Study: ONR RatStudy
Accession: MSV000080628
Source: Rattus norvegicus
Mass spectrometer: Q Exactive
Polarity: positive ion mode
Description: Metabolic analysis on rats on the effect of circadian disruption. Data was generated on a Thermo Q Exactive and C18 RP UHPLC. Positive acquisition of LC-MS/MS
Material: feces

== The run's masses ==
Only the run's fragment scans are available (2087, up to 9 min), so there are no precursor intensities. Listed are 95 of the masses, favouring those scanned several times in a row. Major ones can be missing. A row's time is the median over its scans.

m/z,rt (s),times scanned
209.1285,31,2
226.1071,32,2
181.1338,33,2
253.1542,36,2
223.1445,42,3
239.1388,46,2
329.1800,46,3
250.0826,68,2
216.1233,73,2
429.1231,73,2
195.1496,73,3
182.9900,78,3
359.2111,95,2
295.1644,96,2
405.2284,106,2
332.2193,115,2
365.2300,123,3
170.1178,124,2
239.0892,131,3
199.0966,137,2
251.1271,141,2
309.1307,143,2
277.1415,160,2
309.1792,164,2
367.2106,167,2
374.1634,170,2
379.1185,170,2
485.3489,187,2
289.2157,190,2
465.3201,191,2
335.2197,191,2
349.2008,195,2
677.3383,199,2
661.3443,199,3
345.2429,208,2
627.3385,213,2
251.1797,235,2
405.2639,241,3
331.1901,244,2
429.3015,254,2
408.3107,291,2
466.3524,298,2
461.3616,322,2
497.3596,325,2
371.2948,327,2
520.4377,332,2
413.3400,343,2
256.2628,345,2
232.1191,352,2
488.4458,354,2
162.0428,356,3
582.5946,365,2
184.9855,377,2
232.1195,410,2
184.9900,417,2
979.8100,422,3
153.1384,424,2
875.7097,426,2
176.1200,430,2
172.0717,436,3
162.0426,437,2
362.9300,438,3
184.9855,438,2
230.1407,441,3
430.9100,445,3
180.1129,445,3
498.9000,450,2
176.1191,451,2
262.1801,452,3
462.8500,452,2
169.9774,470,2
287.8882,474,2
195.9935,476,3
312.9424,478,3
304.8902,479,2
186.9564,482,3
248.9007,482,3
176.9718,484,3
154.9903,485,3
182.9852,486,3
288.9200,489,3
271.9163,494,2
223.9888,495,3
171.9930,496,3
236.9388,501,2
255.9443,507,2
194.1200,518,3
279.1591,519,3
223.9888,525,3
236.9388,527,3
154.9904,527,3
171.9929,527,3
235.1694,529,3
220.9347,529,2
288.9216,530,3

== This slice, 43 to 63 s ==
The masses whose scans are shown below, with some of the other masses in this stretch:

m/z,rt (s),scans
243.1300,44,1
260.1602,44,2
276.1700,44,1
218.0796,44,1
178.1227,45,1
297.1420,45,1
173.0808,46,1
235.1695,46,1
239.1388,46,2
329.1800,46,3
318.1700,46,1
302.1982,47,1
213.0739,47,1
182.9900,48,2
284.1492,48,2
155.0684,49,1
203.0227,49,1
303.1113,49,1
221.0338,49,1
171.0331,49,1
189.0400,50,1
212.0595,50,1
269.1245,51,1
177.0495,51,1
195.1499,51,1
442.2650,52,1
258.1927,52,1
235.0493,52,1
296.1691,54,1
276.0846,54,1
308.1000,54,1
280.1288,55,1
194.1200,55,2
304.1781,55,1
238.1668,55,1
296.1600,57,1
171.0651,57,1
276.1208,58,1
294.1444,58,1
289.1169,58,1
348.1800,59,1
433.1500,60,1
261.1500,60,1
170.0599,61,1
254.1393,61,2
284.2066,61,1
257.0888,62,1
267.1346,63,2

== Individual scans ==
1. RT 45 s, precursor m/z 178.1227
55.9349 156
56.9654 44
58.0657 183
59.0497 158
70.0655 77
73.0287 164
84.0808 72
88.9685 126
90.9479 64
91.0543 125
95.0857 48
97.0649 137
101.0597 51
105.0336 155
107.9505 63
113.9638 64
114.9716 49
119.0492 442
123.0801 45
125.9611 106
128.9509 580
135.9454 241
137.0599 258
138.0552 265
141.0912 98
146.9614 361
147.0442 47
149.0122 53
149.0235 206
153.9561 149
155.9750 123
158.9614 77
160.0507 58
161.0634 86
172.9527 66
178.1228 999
Composition C11H16NO+; not identified further. A better scan would help confirm this. Much of the strong signal is not assigned to this ion.

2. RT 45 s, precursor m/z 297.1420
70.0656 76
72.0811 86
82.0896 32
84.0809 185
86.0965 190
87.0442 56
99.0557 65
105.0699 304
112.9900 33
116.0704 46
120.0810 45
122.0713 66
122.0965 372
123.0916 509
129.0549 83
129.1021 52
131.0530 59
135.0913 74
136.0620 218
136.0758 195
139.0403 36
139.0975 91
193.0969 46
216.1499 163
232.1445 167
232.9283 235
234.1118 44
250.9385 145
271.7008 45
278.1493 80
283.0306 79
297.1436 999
Small ions: 135.0913 C8H11N2+, 123.0916 C7H11N2+, 122.0965 C8H12N+, 120.0810 C8H10N+, 116.0704 C5H10NO2+, 105.0699 C8H9+, 99.0557 C4H7N2O+, 87.0442 C4H7O2+, 86.0965 C5H12N+, 84.0809 C5H10N+, 72.0811 C4H10N+, 70.0656 C4H8N+. Often a marker: 86.0965 (leucine or isoleucine immonium), 84.0809 (lysine or pipecolate immonium); isomers are possible.

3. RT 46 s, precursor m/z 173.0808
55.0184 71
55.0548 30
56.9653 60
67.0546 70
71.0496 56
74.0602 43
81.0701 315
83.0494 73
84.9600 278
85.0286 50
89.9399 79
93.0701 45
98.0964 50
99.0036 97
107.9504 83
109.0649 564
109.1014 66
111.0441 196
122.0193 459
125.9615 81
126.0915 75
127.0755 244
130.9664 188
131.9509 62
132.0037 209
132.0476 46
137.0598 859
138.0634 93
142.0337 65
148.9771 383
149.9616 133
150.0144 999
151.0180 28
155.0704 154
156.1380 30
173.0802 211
Composition C8H13O4+; not identified further. A better scan would help confirm this.

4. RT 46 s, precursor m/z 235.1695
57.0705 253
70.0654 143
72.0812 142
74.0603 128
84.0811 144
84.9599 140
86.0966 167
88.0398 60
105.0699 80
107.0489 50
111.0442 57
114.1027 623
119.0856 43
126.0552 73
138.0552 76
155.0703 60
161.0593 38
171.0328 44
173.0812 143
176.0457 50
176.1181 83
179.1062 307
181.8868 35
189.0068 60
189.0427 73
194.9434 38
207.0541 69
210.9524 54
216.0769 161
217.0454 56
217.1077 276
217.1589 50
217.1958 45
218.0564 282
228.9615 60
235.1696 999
Precursor loses C4H8 to 179.1062. Small ions: 119.0856 C9H11+, 105.0699 C8H9+, 86.0966 C5H12N+, 84.0811 C5H10N+, 72.0812 C4H10N+, 70.0654 C4H8N+, 57.0705 C4H9+. Often a marker: 86.0966 (leucine or isoleucine immonium), 84.0811 (lysine or pipecolate immonium), 70.0654 (proline immonium); isomers are possible.

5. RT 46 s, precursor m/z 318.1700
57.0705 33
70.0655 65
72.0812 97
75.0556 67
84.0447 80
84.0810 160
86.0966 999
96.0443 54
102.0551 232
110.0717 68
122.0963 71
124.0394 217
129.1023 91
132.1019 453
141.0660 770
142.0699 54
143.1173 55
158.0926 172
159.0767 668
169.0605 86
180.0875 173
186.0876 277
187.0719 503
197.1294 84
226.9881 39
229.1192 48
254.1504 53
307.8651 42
Tentative composition C18H24NO4+. A better scan would help confirm this.
Fragment ions:
- m/z 70.0655 C4H8N+
- m/z 72.0812 C4H10N+
- m/z 84.0447 C4H6NO+
- m/z 84.0810 C5H10N+
- m/z 86.0966 C5H12N+
- m/z 96.0443 C5H6NO+
- m/z 102.0551 C4H8NO2+
- m/z 122.0963 C8H12N+
- m/z 124.0394 C6H6NO2+
- m/z 132.1019 C6H14NO2+

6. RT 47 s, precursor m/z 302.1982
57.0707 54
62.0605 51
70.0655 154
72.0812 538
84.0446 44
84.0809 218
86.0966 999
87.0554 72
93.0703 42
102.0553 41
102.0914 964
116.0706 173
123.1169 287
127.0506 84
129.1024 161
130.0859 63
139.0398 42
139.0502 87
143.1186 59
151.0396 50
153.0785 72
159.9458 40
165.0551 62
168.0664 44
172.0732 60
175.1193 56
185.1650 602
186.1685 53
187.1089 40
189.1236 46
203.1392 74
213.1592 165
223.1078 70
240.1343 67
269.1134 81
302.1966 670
Tentative composition C15H28NO5+. A better scan would help confirm this.
Candidates for C15H27NO5 [M+H]+, with the chance of each:
- CC1(C)CC(OC(=O)CCC(=O)O)CC(C)(C)N1CCO (0.40)
- CC1(C)CC(O)CC(C)(C)N1CCOC(=O)CCC(=O)O (0.03)
- something else (0.57)
Fragment ions:
- m/z 57.0707 C4H9+
- m/z 62.0605 C2H8NO+
- m/z 70.0655 C4H8N+
- m/z 72.0812 C4H10N+
- m/z 84.0446 C4H6NO+
- m/z 84.0809 C5H10N+
- m/z 86.0966 C5H12N+
- m/z 93.0703 C7H9+
- m/z 102.0553 C4H8NO2+
- m/z 102.0914 C5H12NO+
- m/z 116.0706 C5H10NO2+
- m/z 123.1169 C9H15+
- m/z 130.0859 C6H12NO2+
- m/z 139.0398 C7H7O3+
- m/z 151.0396 C8H7O3+
- m/z 165.0551 C9H9O3+
- m/z 302.1966 C15H28NO5+ (precursor)

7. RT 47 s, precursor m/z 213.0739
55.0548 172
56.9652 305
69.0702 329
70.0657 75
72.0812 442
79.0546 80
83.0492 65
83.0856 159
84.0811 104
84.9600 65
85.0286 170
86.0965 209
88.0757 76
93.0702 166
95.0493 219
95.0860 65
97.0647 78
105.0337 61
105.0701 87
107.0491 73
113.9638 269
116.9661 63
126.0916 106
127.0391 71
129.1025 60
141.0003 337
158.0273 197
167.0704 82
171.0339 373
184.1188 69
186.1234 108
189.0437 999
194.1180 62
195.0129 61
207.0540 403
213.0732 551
Small ions: 85.0286 C4H5O2+, 83.0856 C6H11+, 70.0657 C4H8N+, 69.0702 C5H9+, 55.0548 C4H7+.

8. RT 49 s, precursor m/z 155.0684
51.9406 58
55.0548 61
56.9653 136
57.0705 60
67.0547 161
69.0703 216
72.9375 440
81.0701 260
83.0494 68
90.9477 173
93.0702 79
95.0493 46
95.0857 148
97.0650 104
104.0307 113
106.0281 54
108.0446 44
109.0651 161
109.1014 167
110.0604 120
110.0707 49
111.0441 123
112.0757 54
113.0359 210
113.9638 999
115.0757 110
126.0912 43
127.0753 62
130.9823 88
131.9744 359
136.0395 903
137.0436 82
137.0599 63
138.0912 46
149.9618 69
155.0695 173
Tentative composition C6H12NaO3+. The call may need more than this one scan. Much of the strong signal is not assigned to this ion.

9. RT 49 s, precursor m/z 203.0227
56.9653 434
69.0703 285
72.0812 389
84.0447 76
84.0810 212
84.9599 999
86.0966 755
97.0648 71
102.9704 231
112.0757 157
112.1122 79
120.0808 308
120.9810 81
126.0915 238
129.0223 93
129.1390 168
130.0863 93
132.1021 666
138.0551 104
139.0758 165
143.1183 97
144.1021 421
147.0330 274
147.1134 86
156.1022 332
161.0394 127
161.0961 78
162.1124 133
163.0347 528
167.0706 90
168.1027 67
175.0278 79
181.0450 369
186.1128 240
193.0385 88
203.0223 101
Precursor loses C6H10O4 to 56.9653. Small ions: 84.0447 C4H6NO+.

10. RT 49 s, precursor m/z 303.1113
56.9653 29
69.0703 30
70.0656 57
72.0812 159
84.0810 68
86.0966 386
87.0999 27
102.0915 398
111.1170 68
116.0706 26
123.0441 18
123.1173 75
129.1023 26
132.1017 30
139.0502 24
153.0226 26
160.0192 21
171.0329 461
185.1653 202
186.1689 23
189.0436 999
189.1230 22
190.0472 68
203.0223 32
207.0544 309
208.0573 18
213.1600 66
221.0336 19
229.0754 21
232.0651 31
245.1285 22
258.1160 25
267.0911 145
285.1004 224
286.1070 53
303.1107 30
Precursor loses H2O to 285.1004, 2 H2O to 267.0911. Small ions: 123.1173 C9H15+, 111.1170 C8H15+, 86.0966 C5H12N+, 84.0810 C5H10N+, 72.0812 C4H10N+, 70.0656 C4H8N+. Often a marker: 86.0966 (leucine or isoleucine immonium); isomers are possible. Candidate ion formulas, none certain: C11H19N4O4S+, score 0.08.

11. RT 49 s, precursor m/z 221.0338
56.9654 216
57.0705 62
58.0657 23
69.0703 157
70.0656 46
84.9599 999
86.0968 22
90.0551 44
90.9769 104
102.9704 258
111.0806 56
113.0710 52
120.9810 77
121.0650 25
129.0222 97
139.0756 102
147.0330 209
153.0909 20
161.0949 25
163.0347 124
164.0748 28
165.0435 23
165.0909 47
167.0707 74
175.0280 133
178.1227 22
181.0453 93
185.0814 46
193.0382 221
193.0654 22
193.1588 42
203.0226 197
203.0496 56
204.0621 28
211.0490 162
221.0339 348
Reads as calcium adduct ion (CaC6H13O6+).

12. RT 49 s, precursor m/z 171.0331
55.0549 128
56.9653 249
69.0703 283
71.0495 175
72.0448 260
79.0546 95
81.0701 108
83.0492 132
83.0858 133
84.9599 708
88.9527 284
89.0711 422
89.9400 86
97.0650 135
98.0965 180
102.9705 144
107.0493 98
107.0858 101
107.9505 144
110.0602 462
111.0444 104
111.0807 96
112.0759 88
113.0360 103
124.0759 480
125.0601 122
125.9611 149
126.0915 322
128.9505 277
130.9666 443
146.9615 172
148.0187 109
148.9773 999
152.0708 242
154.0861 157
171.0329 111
Precursor loses C5H8 to 102.9705. Small ions: 79.0546 C6H7+, 55.0549 C4H7+.

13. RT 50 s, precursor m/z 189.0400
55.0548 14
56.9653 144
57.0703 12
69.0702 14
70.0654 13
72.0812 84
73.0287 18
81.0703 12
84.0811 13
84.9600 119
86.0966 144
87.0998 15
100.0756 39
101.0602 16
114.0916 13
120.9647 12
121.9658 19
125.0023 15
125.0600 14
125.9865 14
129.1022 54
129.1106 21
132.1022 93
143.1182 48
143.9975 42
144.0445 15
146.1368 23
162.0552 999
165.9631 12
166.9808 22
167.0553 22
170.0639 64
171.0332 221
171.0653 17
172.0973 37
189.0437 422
Not annotated.

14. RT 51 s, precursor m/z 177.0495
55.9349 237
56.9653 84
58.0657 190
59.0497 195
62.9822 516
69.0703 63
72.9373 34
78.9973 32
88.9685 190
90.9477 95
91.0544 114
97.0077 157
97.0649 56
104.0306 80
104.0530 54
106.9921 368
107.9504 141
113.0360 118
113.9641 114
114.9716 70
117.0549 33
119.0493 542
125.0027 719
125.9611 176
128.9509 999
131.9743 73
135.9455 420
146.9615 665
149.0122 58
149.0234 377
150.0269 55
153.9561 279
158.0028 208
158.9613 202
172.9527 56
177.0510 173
Small ions: 91.0544 C7H7+.

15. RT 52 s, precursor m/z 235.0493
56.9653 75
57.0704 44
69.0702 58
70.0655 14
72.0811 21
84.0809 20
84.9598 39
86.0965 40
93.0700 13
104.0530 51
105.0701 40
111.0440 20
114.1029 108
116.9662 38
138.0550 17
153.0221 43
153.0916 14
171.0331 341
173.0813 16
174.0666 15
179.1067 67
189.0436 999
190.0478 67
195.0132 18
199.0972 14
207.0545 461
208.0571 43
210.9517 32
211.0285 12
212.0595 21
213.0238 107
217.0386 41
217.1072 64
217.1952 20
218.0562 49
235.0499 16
Precursor loses CO to 207.0545, CH2O2 to 189.0436, CH2O2 + H2O to 171.0331. Small ions: 69.0702 C5H9+. Candidate ion formulas, none certain: C6H11N4O4S+, score 0.33.

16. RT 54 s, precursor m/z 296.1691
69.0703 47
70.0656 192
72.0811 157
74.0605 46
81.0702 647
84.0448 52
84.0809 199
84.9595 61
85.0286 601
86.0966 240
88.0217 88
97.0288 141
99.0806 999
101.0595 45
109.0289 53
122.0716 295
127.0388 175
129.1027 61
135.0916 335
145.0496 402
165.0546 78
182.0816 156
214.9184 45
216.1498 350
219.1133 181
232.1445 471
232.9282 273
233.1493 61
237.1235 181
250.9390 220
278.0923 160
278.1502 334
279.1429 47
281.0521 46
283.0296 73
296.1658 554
Small ions: 109.0289 C6H5O2+, 86.0966 C5H12N+, 85.0286 C4H5O2+, 84.0809 C5H10N+, 84.0448 C4H6NO+, 81.0702 C6H9+, 72.0811 C4H10N+, 70.0656 C4H8N+. Often a marker: 86.0966 (leucine or isoleucine immonium), 84.0809 (lysine or pipecolate immonium), 70.0656 (proline immonium); isomers are possible. Candidate ion formulas, none certain: C16H26NO2S+, score 0.15.

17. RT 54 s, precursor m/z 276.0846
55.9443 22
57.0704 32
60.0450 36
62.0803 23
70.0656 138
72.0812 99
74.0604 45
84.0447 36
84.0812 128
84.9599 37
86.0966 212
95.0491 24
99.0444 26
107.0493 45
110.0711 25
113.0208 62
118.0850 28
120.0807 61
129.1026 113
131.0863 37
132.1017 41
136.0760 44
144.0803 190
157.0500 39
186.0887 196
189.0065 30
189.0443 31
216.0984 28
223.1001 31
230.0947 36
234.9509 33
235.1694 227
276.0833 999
Composition C12H15NNaO5+; not identified further. Likely class: Carboxylic acids and derivatives.
Fragment ions:
- m/z 57.0704 C4H9+
- m/z 60.0450 C2H6NO+
- m/z 70.0656 C4H8N+
- m/z 72.0812 C4H10N+
- m/z 74.0604 C3H8NO+
- m/z 84.0447 C4H6NO+
- m/z 84.0812 C5H10N+
- m/z 86.0966 C5H12N+
- m/z 95.0491 C6H7O+
- m/z 99.0444 C5H7O2+
- m/z 107.0493 C7H7O+
- m/z 113.0208 C3H6NaO3+
- m/z 120.0807 C8H10N+
- m/z 131.0863 C10H11+
- m/z 136.0760 C8H10NO+
- m/z 144.0803 C10H10N+
- m/z 157.0500 C7H9O4+
- m/z 186.0887 C10H13NNaO+ (loss of C2H2O4)
- m/z 276.0833 C12H15NNaO5+ (precursor)

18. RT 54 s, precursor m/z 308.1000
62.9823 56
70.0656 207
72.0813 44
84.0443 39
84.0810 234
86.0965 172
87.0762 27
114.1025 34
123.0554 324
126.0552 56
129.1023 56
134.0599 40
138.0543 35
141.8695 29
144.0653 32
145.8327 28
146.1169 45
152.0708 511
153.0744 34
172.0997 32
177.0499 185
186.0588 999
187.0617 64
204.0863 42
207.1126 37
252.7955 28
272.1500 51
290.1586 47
Small ions: 86.0965 C5H12N+, 84.0810 C5H10N+, 70.0656 C4H8N+. Often a marker: 86.0965 (leucine or isoleucine immonium), 84.0810 (lysine or pipecolate immonium), 70.0656 (proline immonium); isomers are possible.

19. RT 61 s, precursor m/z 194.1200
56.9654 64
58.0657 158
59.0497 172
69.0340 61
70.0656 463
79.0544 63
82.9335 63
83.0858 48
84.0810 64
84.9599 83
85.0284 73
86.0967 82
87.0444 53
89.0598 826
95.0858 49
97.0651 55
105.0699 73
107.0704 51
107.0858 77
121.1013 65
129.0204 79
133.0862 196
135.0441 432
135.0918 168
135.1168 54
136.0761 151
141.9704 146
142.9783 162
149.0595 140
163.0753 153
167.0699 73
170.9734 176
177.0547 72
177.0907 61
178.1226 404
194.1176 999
Likely formula C11H15NO2 ([M+H]+, ion C11H16NO2+).
Fragment ions:
- m/z 58.0657 C3H8N+
- m/z 59.0497 C3H7O+
- m/z 69.0340 C4H5O+
- m/z 70.0656 C4H8N+
- m/z 79.0544 C6H7+
- m/z 83.0858 C6H11+
- m/z 84.0810 C5H10N+
- m/z 85.0284 C4H5O2+
- m/z 86.0967 C5H12N+
- m/z 87.0444 C4H7O2+
- m/z 95.0858 C7H11+ (loss of C4H5NO2)
- m/z 97.0651 C6H9O+ (loss of C5H7NO)
- m/z 105.0699 C8H9+ (loss of C3H7NO2)
- m/z 107.0858 C8H11+ (loss of C3H5NO2)
- m/z 121.1013 C9H13+ (loss of C2H3NO2)
- m/z 135.0441 C8H7O2+ (loss of C3H9N)
- m/z 135.1168 C10H15+ (loss of CHNO2)
- m/z 136.0761 C8H10NO+ (loss of C3H6O)
- m/z 149.0595 C9H9O2+ (loss of C2H7N)
- m/z 163.0753 C10H11O2+ (loss of CH5N)
- m/z 177.0907 C11H13O2+ (loss of NH3)
- m/z 194.1176 C11H16NO2+ (precursor)

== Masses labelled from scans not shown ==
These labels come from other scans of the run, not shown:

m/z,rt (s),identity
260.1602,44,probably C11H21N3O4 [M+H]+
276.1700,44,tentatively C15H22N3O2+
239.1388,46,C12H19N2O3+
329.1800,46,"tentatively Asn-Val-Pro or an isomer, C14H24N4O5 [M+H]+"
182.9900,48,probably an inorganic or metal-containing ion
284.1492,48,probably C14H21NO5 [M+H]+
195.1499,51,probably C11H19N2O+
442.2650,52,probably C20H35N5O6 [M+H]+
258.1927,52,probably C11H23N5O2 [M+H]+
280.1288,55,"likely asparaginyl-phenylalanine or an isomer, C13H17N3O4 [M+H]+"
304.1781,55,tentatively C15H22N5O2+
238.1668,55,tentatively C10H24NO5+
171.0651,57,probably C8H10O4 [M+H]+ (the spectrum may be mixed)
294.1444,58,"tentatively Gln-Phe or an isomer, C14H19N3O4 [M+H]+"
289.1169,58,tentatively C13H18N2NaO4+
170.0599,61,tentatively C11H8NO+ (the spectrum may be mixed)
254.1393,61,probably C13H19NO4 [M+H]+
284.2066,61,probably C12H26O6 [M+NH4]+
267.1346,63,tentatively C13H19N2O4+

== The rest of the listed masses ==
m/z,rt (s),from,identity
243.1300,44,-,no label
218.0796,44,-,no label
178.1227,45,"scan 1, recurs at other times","probably C11H16NO+ (the spectrum may be mixed) (perhaps background, or a peak's tail)"
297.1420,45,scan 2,no label
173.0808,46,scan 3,probably C8H13O4+
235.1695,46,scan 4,no label
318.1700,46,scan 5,tentatively C18H24NO4+
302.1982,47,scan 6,tentatively C15H28NO5+
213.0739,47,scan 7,no label
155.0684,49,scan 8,tentatively C6H12NaO3+ (the spectrum may be mixed)
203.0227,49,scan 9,no label
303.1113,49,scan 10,no label
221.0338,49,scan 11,probably a calcium adduct ion
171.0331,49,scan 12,no label
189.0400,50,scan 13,no label
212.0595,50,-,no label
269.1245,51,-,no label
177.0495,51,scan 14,no label
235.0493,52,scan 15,no label
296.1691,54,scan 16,no label
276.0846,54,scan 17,C12H15NNaO5+
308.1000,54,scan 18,no label
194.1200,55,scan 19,probably C11H15NO2 [M+H]+
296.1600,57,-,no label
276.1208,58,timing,probably [M+Na]+ of the molecule that gives 254.1393 (C13H19NO4)
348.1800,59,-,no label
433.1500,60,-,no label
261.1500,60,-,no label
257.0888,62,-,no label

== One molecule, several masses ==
- At 61 s, 2 masses probably come from one molecule, C13H19NO4: 254.1393 [M+H]+ and 276.1208 [M+Na]+.